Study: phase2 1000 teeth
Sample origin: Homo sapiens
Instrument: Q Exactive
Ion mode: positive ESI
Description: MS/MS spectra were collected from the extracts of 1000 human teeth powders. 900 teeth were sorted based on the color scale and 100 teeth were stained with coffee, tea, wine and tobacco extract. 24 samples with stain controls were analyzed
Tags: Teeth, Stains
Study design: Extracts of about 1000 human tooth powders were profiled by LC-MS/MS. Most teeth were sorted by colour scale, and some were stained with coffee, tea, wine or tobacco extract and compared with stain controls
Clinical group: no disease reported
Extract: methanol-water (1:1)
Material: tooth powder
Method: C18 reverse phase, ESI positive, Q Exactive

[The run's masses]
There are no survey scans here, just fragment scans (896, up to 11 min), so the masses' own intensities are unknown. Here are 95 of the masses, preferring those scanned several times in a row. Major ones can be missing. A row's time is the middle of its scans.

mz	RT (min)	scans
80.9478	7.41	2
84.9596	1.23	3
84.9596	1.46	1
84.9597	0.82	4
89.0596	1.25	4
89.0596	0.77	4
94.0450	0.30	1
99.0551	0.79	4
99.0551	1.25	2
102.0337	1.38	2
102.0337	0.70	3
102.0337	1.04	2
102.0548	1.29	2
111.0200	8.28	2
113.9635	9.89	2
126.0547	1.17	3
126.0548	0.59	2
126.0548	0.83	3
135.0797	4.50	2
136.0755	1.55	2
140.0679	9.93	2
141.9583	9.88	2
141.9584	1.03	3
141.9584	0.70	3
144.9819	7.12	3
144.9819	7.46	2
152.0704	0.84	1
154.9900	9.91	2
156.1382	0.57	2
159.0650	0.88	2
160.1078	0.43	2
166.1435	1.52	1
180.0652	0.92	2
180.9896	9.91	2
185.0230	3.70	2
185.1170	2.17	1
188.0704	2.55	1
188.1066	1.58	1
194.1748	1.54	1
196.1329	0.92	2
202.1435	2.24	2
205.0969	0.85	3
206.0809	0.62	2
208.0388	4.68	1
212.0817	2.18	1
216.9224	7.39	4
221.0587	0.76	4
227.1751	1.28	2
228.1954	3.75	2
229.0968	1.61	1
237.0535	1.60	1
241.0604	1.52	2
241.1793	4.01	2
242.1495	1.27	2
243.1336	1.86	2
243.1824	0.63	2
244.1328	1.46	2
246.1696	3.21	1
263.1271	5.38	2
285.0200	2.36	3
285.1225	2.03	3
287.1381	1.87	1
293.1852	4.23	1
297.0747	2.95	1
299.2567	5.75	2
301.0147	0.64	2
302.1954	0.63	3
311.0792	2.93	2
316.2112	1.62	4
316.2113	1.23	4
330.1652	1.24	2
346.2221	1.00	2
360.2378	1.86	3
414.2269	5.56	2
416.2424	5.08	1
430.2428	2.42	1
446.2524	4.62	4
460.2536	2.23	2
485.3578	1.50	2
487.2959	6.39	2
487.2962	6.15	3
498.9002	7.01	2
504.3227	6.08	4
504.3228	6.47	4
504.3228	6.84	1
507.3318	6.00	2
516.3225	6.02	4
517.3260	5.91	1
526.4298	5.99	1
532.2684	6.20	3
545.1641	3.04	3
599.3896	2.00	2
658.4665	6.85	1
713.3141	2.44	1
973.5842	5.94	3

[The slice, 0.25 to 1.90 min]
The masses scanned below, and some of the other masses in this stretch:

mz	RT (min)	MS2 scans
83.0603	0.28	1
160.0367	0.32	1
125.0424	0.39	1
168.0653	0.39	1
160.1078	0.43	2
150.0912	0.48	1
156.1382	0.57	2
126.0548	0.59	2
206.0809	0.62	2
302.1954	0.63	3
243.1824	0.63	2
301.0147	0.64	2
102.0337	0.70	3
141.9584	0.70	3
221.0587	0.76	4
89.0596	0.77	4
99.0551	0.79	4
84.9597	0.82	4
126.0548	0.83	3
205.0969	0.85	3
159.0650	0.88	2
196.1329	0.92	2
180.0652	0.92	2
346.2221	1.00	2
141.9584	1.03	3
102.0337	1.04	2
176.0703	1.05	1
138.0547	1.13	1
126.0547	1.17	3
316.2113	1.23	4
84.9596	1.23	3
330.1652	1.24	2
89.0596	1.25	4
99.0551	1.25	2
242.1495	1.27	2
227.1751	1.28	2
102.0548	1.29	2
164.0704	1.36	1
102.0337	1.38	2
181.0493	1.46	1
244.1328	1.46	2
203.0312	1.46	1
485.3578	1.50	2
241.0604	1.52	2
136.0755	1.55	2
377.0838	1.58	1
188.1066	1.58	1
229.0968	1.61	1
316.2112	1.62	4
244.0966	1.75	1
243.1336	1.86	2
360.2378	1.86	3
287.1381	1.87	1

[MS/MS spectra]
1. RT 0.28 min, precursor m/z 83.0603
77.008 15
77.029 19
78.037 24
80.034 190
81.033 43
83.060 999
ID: C4H7N2+; most likely C4H6N2 as [M+H]+. No structure assigned.

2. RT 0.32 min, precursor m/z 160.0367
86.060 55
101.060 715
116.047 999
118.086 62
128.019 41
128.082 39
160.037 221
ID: Precursor loses CO2 to 116.047. Best ion formula, uncertain: C7H7NNaO2+. Confidence 0.66.
Structure candidates for C7H7NO2 [M+Na]+, most likely first:
  2-Pyridylacetic acid, O=C(O)Cc1ccccn1 10%
  6-methylpyridine-2-carboxylic acid, Cc1cccc(C(=O)O)n1 3%
  not listed 87%

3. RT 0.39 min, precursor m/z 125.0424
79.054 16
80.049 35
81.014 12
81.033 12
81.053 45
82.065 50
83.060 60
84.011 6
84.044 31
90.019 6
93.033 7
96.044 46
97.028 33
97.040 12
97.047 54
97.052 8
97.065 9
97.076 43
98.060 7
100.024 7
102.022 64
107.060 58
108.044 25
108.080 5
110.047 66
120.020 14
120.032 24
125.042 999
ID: Precursor loses CO to 97.047, CO2 to 81.053. Ion formula C6H6NO2+; adduct and structure open. What was isolated is the M+1 isotope of that ion.

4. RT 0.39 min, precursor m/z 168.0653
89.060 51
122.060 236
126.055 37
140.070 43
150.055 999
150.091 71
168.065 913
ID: C8H10NO3+; most likely C8H9NO3 as [M+H]+. No structure assigned. Confidence 1.00.
Structure candidates for C8H9NO3 [M+H]+, most likely first:
  Pyridoxal, Cc1ncc(CO)c(C=O)c1O 29%
  3-(5-hydroxy-2-pyridinyl)propanoic acid, O=C(O)CCc1ccc(O)cn1 6%
  3-(3-hydroxy-2-pyridinyl)propanoic acid, O=C(O)CCc1ncccc1O 6%
  not listed 59%

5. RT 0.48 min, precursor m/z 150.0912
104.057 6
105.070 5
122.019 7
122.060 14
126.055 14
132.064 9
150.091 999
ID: Precursor loses C2H4 to 122.060, CH3NO to 105.070. Peaks explained: 122.060 C7H8NO+, 105.070 C8H9+. C9H12NO+; most likely C9H11NO as [M+H]+. No structure assigned.

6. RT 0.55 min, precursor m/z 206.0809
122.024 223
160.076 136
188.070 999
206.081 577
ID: C11H12NO3+; most likely C11H11NO3 as [M+H]+. No structure assigned. Confidence 0.93.
Structure candidates for C11H11NO3 [M+H]+, most likely first:
  C#CCCC(=O)Nc1c(O)cccc1O (in silico) 14%
  3-[(4-hydroxyanilino)methylidene]oxolan-2-one, O=C1OCCC1=CNc1ccc(O)cc1 5%
  not listed 81%

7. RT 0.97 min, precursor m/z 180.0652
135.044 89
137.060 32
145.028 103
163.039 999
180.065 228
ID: Ion formula C9H10NO3+; adduct and structure open. Confidence 1.00.

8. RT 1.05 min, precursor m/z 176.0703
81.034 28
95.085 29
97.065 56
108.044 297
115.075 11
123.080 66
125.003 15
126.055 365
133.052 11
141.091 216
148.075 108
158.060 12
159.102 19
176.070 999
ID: Precursor loses CO to 148.075. Peaks explained: 148.075 C9H10NO+, 126.055 C6H8NO2+, 108.044 C6H6NO+, 81.034 C5H5O+. C10H10NO2+; most likely C10H9NO2 as [M+H]+. No structure assigned. Confidence 0.75.

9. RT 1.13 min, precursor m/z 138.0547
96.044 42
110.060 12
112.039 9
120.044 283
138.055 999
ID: Assigned product ions: 120.044 C7H6NO+, 110.060 C6H8NO+, 96.044 C5H6NO+. Ion formula C7H8NO2+; adduct and structure open. Confidence 1.00.

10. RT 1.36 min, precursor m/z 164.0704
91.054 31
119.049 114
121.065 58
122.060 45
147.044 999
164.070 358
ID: Assigned ions: 147.044 C9H7O2+, 122.060 C7H8NO+, 121.065 C8H9O+, 119.049 C8H7O+. Ion formula C9H10NO2+; adduct and structure open. Confidence 1.00.

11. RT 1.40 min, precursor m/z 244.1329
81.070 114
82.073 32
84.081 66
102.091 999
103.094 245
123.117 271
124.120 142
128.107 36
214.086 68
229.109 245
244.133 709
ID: Fragment formulas: 123.117 C9H15+, 102.091 C5H12NO+, 81.070 C6H9+. Ion formula C15H18NO2+; adduct and structure open. Confidence 0.98.
Structure candidates for C15H17NO2 [M+H]+, most likely first:
  4-methoxy-N-(4-methoxyphenyl)-N-methylaniline, COc1ccc(N(C)c2ccc(OC)cc2)cc1 14%
  not listed 86%

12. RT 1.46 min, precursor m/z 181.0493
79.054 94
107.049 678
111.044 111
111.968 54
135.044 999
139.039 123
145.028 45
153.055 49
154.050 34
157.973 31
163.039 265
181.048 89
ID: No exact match. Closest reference: Vanylglycol, COc1cc(C(O)CO)ccc1O ([M+H-H2O]+ 167.0703), shifted by +13.9793 (+O -H2). That gives C9H9O4+. Reads as CH2 oxidized to a carbonyl. The formula is firmer than the structure.

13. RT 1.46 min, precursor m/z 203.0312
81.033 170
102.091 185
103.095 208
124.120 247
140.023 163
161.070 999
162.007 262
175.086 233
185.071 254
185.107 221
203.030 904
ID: Ion formula C9H8NaO4+; adduct and structure open. This ion alone may not settle the call.

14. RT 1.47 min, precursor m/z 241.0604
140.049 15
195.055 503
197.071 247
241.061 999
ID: Assigned ions: 197.071 C12H9N2O+, 195.055 C12H7N2O+. C13H9N2O3+; most likely C13H8N2O3 as [M+H]+. No structure assigned. Confidence 0.99.

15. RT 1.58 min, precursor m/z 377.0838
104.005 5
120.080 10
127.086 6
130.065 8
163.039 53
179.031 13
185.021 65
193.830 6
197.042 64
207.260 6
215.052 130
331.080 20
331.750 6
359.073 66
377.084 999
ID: Fragment formulas: 359.073 C16H16NaO8+, 215.052 C7H12NaO6+, 197.042 C7H10NaO5+, 185.021 C9H6NaO3+. Chlorogenic Acid, C16H18O9, [M+Na]+, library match (level 2). SMILES C1(O)C(O)CC(O)(C(=O)O)CC1OC(=O)C=Cc1ccc(O)c(O)c1 Stereochemistry is not determined.

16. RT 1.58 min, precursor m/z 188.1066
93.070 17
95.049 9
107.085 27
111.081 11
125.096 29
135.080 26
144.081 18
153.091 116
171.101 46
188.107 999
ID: Fragments: 144.081 C10H10N+, 135.080 C9H11O+, 107.085 C8H11+, 93.070 C7H9+. Best ion formula, uncertain: C12H14NO+.

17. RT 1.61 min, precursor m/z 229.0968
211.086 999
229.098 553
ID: Precursor loses H2O to 211.086. C13H13N2O2+; most likely C13H12N2O2 as [M+H]+. No structure assigned. Confidence 0.82.

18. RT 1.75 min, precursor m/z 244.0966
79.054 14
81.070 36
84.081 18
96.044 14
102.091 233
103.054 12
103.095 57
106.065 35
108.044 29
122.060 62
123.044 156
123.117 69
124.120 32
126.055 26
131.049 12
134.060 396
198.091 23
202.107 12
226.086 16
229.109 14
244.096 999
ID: Fragment formulas: 134.060 C8H8NO+, 123.044 C7H7O2+. C14H14NO3+; most likely C14H13NO3 as [M+H]+. No structure assigned. Confidence 0.76.

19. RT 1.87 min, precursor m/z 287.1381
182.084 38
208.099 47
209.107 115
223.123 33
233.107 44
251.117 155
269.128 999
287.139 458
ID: Assigned product ions: 269.128 C16H17N2O2+, 251.117 C16H15N2O+, 233.107 C16H13N2+, 209.107 C14H13N2+. C16H19N2O3+; most likely C16H18N2O3 as [M+H]+. No structure assigned. Confidence 0.97.
Structure candidates for C16H18N2O3 [M+H]+, most likely first:
  5-(9H-pyrido[3,4-b]indol-1-yl)pentane-1,2,5-triol, OCC(O)CCC(O)c1nccc2c1[nH]c1ccccc12 (in silico) 7%
  CC(C(O)CO)C(O)c1nccc2c1[nH]c1ccccc12 (in silico) 5%
  OCC(O)C(O)CCc1nccc2c1[nH]c1ccccc12 (in silico) 3%
  not listed 85%

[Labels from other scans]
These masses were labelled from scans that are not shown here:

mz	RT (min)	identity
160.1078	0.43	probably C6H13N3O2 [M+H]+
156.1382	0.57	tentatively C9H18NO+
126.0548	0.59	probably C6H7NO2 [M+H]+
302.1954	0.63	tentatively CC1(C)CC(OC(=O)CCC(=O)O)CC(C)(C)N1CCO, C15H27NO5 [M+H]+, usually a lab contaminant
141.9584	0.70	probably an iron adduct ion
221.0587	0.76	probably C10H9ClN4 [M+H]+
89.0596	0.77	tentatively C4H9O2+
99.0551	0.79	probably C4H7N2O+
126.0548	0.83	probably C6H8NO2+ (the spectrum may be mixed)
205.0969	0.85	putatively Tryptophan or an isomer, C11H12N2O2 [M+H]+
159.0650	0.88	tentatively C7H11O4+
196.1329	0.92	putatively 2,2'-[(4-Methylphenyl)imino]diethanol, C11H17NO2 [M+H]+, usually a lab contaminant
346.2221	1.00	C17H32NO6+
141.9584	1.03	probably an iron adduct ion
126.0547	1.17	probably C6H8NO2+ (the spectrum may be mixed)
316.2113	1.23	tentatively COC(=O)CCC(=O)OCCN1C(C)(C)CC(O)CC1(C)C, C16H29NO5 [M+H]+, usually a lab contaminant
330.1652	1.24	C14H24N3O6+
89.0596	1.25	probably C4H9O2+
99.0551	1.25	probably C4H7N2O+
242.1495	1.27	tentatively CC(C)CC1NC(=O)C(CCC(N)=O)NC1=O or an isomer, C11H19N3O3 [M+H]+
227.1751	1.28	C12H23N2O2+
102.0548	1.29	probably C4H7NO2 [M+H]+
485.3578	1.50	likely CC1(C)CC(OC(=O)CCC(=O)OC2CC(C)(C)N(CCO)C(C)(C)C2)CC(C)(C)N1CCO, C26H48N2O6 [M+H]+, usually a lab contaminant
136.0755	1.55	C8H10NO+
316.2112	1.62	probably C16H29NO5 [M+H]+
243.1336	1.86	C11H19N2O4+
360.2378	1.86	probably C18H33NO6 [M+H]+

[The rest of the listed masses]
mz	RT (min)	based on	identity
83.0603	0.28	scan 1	probably C4H6N2 [M+H]+
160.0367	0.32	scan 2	tentatively C7H7NNaO2+
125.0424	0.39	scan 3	perhaps an isotope peak of C6H6NO2+
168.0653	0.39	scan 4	probably C8H9NO3 [M+H]+
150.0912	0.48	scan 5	probably C9H11NO [M+H]+
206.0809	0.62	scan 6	probably C11H11NO3 [M+H]+
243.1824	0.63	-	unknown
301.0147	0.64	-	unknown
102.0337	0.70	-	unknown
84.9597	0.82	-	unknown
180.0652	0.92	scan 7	C9H10NO3+
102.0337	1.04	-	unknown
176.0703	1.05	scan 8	probably C10H9NO2 [M+H]+
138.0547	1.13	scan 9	C7H8NO2+
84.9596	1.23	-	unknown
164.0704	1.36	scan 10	C9H10NO2+
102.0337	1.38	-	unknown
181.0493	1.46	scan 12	C9H9O4+
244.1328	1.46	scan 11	C15H18NO2+
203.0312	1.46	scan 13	probably C9H8NaO4+
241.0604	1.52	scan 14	probably C13H8N2O3 [M+H]+
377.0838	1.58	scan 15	putatively Chlorogenic Acid, C16H18O9 [M+Na]+
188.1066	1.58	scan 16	tentatively C12H14NO+
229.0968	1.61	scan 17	probably C13H12N2O2 [M+H]+
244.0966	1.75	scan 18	probably C14H13NO3 [M+H]+
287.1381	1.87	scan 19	probably C16H18N2O3 [M+H]+